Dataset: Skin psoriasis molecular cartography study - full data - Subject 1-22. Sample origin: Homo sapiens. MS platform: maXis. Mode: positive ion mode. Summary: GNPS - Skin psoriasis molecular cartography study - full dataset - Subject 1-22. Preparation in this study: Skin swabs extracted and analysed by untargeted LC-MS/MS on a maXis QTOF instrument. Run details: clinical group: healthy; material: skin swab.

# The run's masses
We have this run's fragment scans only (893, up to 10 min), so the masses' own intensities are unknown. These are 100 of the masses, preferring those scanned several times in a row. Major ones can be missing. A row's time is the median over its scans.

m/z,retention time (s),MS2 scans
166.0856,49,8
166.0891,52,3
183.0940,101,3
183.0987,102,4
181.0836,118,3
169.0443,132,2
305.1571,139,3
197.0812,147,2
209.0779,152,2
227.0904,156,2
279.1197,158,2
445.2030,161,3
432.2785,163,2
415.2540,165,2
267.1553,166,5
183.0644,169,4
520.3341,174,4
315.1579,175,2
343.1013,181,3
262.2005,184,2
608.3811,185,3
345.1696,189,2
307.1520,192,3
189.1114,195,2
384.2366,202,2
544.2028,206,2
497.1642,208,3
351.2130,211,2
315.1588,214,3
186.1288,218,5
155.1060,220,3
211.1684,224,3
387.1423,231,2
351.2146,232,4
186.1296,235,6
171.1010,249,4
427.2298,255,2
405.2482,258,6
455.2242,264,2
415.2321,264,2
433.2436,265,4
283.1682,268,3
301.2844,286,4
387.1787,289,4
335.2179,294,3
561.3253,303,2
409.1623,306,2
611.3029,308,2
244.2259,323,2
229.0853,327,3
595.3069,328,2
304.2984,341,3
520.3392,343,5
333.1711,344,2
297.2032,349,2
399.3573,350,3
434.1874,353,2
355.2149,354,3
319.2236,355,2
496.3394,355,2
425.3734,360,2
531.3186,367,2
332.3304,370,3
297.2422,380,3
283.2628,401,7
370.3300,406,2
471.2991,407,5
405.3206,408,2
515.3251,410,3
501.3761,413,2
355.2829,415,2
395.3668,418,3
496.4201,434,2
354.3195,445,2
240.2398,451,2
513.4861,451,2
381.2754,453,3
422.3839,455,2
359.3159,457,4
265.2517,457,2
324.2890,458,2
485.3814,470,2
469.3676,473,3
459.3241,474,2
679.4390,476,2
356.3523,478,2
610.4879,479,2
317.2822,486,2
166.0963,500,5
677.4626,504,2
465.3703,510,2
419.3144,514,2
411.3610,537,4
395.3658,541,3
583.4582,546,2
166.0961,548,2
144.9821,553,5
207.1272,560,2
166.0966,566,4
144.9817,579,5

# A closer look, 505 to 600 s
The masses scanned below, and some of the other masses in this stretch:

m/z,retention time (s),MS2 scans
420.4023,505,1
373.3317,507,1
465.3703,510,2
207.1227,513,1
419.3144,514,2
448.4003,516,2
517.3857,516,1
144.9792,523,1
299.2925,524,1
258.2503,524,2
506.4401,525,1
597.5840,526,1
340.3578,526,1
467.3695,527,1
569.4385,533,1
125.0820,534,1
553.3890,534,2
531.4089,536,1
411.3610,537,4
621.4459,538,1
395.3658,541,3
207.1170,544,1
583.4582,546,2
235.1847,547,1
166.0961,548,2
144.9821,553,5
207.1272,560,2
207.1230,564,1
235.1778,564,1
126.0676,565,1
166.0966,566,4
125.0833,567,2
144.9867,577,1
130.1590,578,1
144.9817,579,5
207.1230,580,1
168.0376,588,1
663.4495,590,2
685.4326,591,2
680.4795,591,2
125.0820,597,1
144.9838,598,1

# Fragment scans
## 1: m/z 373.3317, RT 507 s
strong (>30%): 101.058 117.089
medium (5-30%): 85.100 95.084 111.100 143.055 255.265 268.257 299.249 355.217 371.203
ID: Best ion formula, uncertain: C22H45O4+. This scan alone may not settle the call.

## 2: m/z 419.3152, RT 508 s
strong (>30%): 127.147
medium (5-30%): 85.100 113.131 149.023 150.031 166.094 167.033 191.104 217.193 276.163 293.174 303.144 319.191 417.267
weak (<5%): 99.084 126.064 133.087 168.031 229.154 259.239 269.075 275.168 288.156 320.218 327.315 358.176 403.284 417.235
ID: Tentatively Diisononyl phthalate, CC(C)CCCCCCOC(=O)c1ccccc1C(=O)OCCCCCCC(C)C or a related isomer (C26H42O4, [M+H]+). Class: Benzene and substituted derivatives.
Ranked candidates for C26H42O4 [M+H]+: Diisononyl phthalate, CC(C)CCCCCCOC(=O)c1ccccc1C(=O)OCCCCCCC(C)C: 0.40; Bis(3,5,5-trimethylhexyl) phthalate, CC(CCOC(=O)c1ccccc1C(=O)OCCC(C)CC(C)(C)C)CC(C)(C)C: 0.10; Dinonyl phthalate, CCCCCCCCCOC(=O)c1ccccc1C(=O)OCCCCCCCCC: 0.07; bis(2,3-dimethylheptan-2-yl) benzene-1,2-dicarboxylate, CCCCC(C)C(C)(C)OC(=O)c1ccccc1C(=O)OC(C)(C)C(C)CCCC: 0.05; Di(2,6-dimethyl-4-heptyl) phthalate, CC(C)CC(CC(C)C)OC(=O)c1ccccc1C(=O)OC(CC(C)C)CC(C)C: 0.04; not listed: 0.34
Fragment ions: m/z 85.100 C6H13+; m/z 127.147 C9H19+; m/z 149.023 C8H5O3+; m/z 167.033 C8H7O4+; m/z 293.174 C17H25O4+ loss of C9H18; m/z 319.191 C19H27O4+ loss of C7H16

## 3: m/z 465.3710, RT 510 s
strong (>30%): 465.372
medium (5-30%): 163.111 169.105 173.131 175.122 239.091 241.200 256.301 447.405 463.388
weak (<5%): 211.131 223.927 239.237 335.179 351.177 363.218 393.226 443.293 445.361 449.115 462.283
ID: Best ion formula, uncertain: C30H50NaO2+. Another ion of the same compound would help confirm this.

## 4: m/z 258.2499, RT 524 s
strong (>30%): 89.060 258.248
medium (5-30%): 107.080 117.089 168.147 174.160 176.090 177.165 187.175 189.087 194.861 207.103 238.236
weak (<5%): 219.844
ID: No confident formula. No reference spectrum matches.

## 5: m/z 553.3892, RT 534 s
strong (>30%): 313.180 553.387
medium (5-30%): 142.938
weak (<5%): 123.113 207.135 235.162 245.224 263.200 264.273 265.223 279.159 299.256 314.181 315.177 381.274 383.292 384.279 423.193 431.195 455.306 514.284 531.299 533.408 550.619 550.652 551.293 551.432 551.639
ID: Tentatively vitamin e succinate, Cc1c(C)c2c(c(C)c1OC(=O)CCC(=O)O)CCC(C)(CCCC(C)CCCC(C)CCCC(C)C)O2 or a related isomer (C33H54O5, [M+Na]+). This scan alone may not settle the call.
Fragment ions: m/z 207.135 C11H20NaO2+; m/z 299.256 C18H35O3+; m/z 381.274 C24H38NaO2+ loss of C9H16O3; m/z 553.387 C33H54NaO5+ precursor

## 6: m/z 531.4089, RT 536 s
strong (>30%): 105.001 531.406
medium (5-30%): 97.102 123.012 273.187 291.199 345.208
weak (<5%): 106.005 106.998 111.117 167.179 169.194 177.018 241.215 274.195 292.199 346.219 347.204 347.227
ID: Appears at about the same time as scan 5, and the two masses fit one molecule, C33H54O5, as [M+Na]+ there and [M+H]+ here. From this scan alone: C30H58O5S, [M+H]+: CCCCCCCCCCCCOC(=O)CCSCCC(=O)OCCCCCCC(O)CCCCC or an isomer (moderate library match). Branching and double-bond position are not determined by this spectrum.
Fragment ions: m/z 97.102 C7H13+; m/z 105.001 C3H5O2S+; m/z 111.117 C8H15+; m/z 123.012 C3H7O3S+; m/z 167.179 C12H23+; m/z 169.194 C12H25+; m/z 241.215 C15H29O2+; m/z 273.187 C15H29O2S+; m/z 291.199 C15H31O3S+; m/z 345.208 C18H33O4S+ loss of C12H26O; m/z 531.406 C30H59O5S+ precursor

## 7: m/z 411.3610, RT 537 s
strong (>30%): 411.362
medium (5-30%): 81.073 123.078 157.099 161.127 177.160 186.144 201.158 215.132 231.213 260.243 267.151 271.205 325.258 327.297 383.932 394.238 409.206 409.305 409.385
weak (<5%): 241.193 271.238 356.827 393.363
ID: Best ion formula, uncertain: C29H47O+. This scan alone may not settle the call.

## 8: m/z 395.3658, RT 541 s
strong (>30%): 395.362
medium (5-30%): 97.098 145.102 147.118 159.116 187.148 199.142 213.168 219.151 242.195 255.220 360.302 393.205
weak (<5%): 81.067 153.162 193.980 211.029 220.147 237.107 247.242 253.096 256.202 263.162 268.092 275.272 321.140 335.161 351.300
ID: Best ion formula, uncertain: C27H48Na+. This scan alone may not settle the call.

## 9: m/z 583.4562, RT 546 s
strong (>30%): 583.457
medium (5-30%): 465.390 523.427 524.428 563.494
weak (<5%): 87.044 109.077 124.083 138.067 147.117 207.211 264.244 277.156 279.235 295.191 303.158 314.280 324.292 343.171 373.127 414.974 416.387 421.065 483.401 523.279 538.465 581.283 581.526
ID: Small ions: 147.117 C11H15+, 87.044 C4H7O2+. No confident formula. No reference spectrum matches.

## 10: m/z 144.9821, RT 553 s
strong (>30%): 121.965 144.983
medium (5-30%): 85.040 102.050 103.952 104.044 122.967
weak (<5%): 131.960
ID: Reads as inorganic or metal-containing ion.

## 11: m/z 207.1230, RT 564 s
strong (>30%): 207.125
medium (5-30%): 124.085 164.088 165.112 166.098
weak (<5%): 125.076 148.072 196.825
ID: The ion is C10H15N4O+. This scan alone may not settle the call.

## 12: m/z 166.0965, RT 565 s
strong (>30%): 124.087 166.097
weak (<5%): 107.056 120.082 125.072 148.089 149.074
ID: Best ion formula, uncertain: C8H12N3O+. This scan alone may not settle the call.
Fragment ions: m/z 124.087 C6H10N3+ loss of C2H2O; m/z 166.097 C8H12N3O+ precursor

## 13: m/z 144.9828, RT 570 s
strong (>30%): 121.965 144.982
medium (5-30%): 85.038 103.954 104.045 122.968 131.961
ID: Best ion formula, uncertain: C5H2N2NaS+. This scan alone may not settle the call. Much of the strong signal is not assigned to this ion.

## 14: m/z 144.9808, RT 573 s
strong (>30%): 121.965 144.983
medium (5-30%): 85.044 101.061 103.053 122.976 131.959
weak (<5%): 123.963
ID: Reads as inorganic or metal-containing ion.

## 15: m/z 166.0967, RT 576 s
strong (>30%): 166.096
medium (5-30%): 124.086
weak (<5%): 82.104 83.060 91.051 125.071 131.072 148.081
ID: Best ion formula, uncertain: C8H12N3O+.
Fragment ions: m/z 83.060 C4H7N2+ loss of C4H5NO; m/z 124.086 C6H10N3+ loss of C2H2O; m/z 125.071 C6H9N2O+ loss of C2H3N; m/z 166.096 C8H12N3O+ precursor

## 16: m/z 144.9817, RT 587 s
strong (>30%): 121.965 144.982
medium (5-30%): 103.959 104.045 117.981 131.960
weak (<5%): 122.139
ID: Reads as inorganic or metal-containing ion.

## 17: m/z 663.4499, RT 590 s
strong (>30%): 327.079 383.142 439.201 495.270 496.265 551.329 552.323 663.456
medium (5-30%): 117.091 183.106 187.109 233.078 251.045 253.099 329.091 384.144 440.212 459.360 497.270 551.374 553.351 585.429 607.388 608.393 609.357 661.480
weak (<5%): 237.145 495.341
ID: Likely Tris(2,4-di-tert-butylphenyl)phosphate, CC(C)(C)c1ccc(OP(=O)(Oc2ccc(C(C)(C)C)cc2C(C)(C)C)Oc2ccc(C(C)(C)C)cc2C(C)(C)C)c(C(C)(C)C)c1 (C42H63O4P, [M+H]+).

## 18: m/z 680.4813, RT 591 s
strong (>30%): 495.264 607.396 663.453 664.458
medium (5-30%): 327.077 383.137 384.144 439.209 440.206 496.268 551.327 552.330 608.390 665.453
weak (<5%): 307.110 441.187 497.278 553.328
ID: Comes out with scan 17, and together they fit one molecule, C42H63O4P, as [M+H]+ there and [M+NH4]+ here. Likely Tris(2,4-di-tert-butylphenyl)phosphate, CC(C)(C)c1ccc(OP(=O)(Oc2ccc(C(C)(C)C)cc2C(C)(C)C)Oc2ccc(C(C)(C)C)cc2C(C)(C)C)c(C(C)(C)C)c1 (C42H63O4P, [M+NH4]+). Class: Organic phosphoric acids and derivatives.
Ranked candidates for C42H63O4P [M+NH4]+: Tris(2,4-di-tert-butylphenyl)phosphate, CC(C)(C)c1ccc(OP(=O)(Oc2ccc(C(C)(C)C)cc2C(C)(C)C)Oc2ccc(C(C)(C)C)cc2C(C)(C)C)c(C(C)(C)C)c1: 0.77; not listed: 0.23
Fragment ions: m/z 327.077 C18H16O4P+; m/z 495.264 C30H40O4P+ loss of C12H27N; m/z 497.278 C30H42O4P+ loss of C12H25N; m/z 551.327 C34H48O4P+ loss of C8H19N; m/z 608.390 C37H55NO4P+ loss of C5H12; m/z 663.453 C42H64O4P+ loss of NH3; m/z 664.458 C42H65O4P+•; m/z 665.453 C41H64NO4P+•

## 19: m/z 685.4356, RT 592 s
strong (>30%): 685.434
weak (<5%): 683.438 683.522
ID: Appears at about the same time as scan 17, and the two masses fit one molecule, C42H63O4P, as [M+H]+ there and [M+Na]+ here. That would make the ion C42H63NaO4P+.

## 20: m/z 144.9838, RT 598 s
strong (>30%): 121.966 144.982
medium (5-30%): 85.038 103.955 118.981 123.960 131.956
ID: Best ion formula, uncertain: C5H2N2NaS+. This scan alone may not settle the call.

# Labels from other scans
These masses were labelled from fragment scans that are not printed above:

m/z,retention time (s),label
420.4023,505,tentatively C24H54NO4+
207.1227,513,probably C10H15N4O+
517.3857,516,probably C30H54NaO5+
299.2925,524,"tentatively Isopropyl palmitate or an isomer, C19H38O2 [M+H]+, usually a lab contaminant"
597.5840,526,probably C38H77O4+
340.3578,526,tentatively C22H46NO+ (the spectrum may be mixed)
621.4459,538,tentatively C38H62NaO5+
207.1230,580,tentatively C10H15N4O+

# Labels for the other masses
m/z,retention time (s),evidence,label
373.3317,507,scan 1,tentatively C22H45O4+
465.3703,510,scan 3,tentatively C30H50NaO2+
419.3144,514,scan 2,"tentatively Diisononyl phthalate or an isomer, C26H42O4 [M+H]+, usually a lab contaminant"
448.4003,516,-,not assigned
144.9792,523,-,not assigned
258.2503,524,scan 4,not assigned
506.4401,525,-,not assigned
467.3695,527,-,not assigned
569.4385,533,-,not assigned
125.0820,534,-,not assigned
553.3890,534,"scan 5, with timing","tentatively vitamin e succinate or an isomer, C33H54O5 [M+Na]+, though it may just be [M+Na]+ of the molecule that gives 531.4089 (tentatively CCCCCCCCCCCCOC(=O)CCSCCC(=O)OCCCCCCC(O)CCCCC or an isomer), usually a lab contaminant"
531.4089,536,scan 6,"tentatively CCCCCCCCCCCCOC(=O)CCSCCC(=O)OCCCCCCC(O)CCCCC or an isomer, C30H58O5S [M+H]+, usually a lab contaminant"
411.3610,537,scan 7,tentatively C29H47O+
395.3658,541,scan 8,tentatively C27H48Na+
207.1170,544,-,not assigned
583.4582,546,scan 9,not assigned
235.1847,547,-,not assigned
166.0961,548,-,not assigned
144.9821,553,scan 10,probably an inorganic or metal-containing ion
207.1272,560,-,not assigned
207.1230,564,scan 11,probably C10H15N4O+
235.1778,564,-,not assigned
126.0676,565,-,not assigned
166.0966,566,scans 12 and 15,tentatively C8H12N3O+
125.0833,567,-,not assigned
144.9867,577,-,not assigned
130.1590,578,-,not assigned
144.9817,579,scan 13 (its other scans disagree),tentatively C5H2N2NaS+ (the spectrum may be mixed)
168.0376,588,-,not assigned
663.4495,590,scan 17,"likely Tris(2,4-di-tert-butylphenyl)phosphate, C42H63O4P [M+H]+, usually a lab contaminant"
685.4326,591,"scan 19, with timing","probably [M+Na]+ of the molecule that gives 663.4495 (likely Tris(2,4-di-tert-butylphenyl)phosphate), usually a lab contaminant"
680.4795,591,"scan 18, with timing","probably [M+NH4]+ of the molecule that gives 663.4495 (likely Tris(2,4-di-tert-butylphenyl)phosphate), usually a lab contaminant"
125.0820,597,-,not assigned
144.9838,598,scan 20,tentatively C5H2N2NaS+

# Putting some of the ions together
- At 590 s, 3 masses probably come from one molecule, likely Tris(2,4-di-tert-butylphenyl)phosphate (C42H63O4P), usually a lab contaminant: 663.4495 [M+H]+, 685.4326 [M+Na]+ and 680.4795 [M+NH4]+.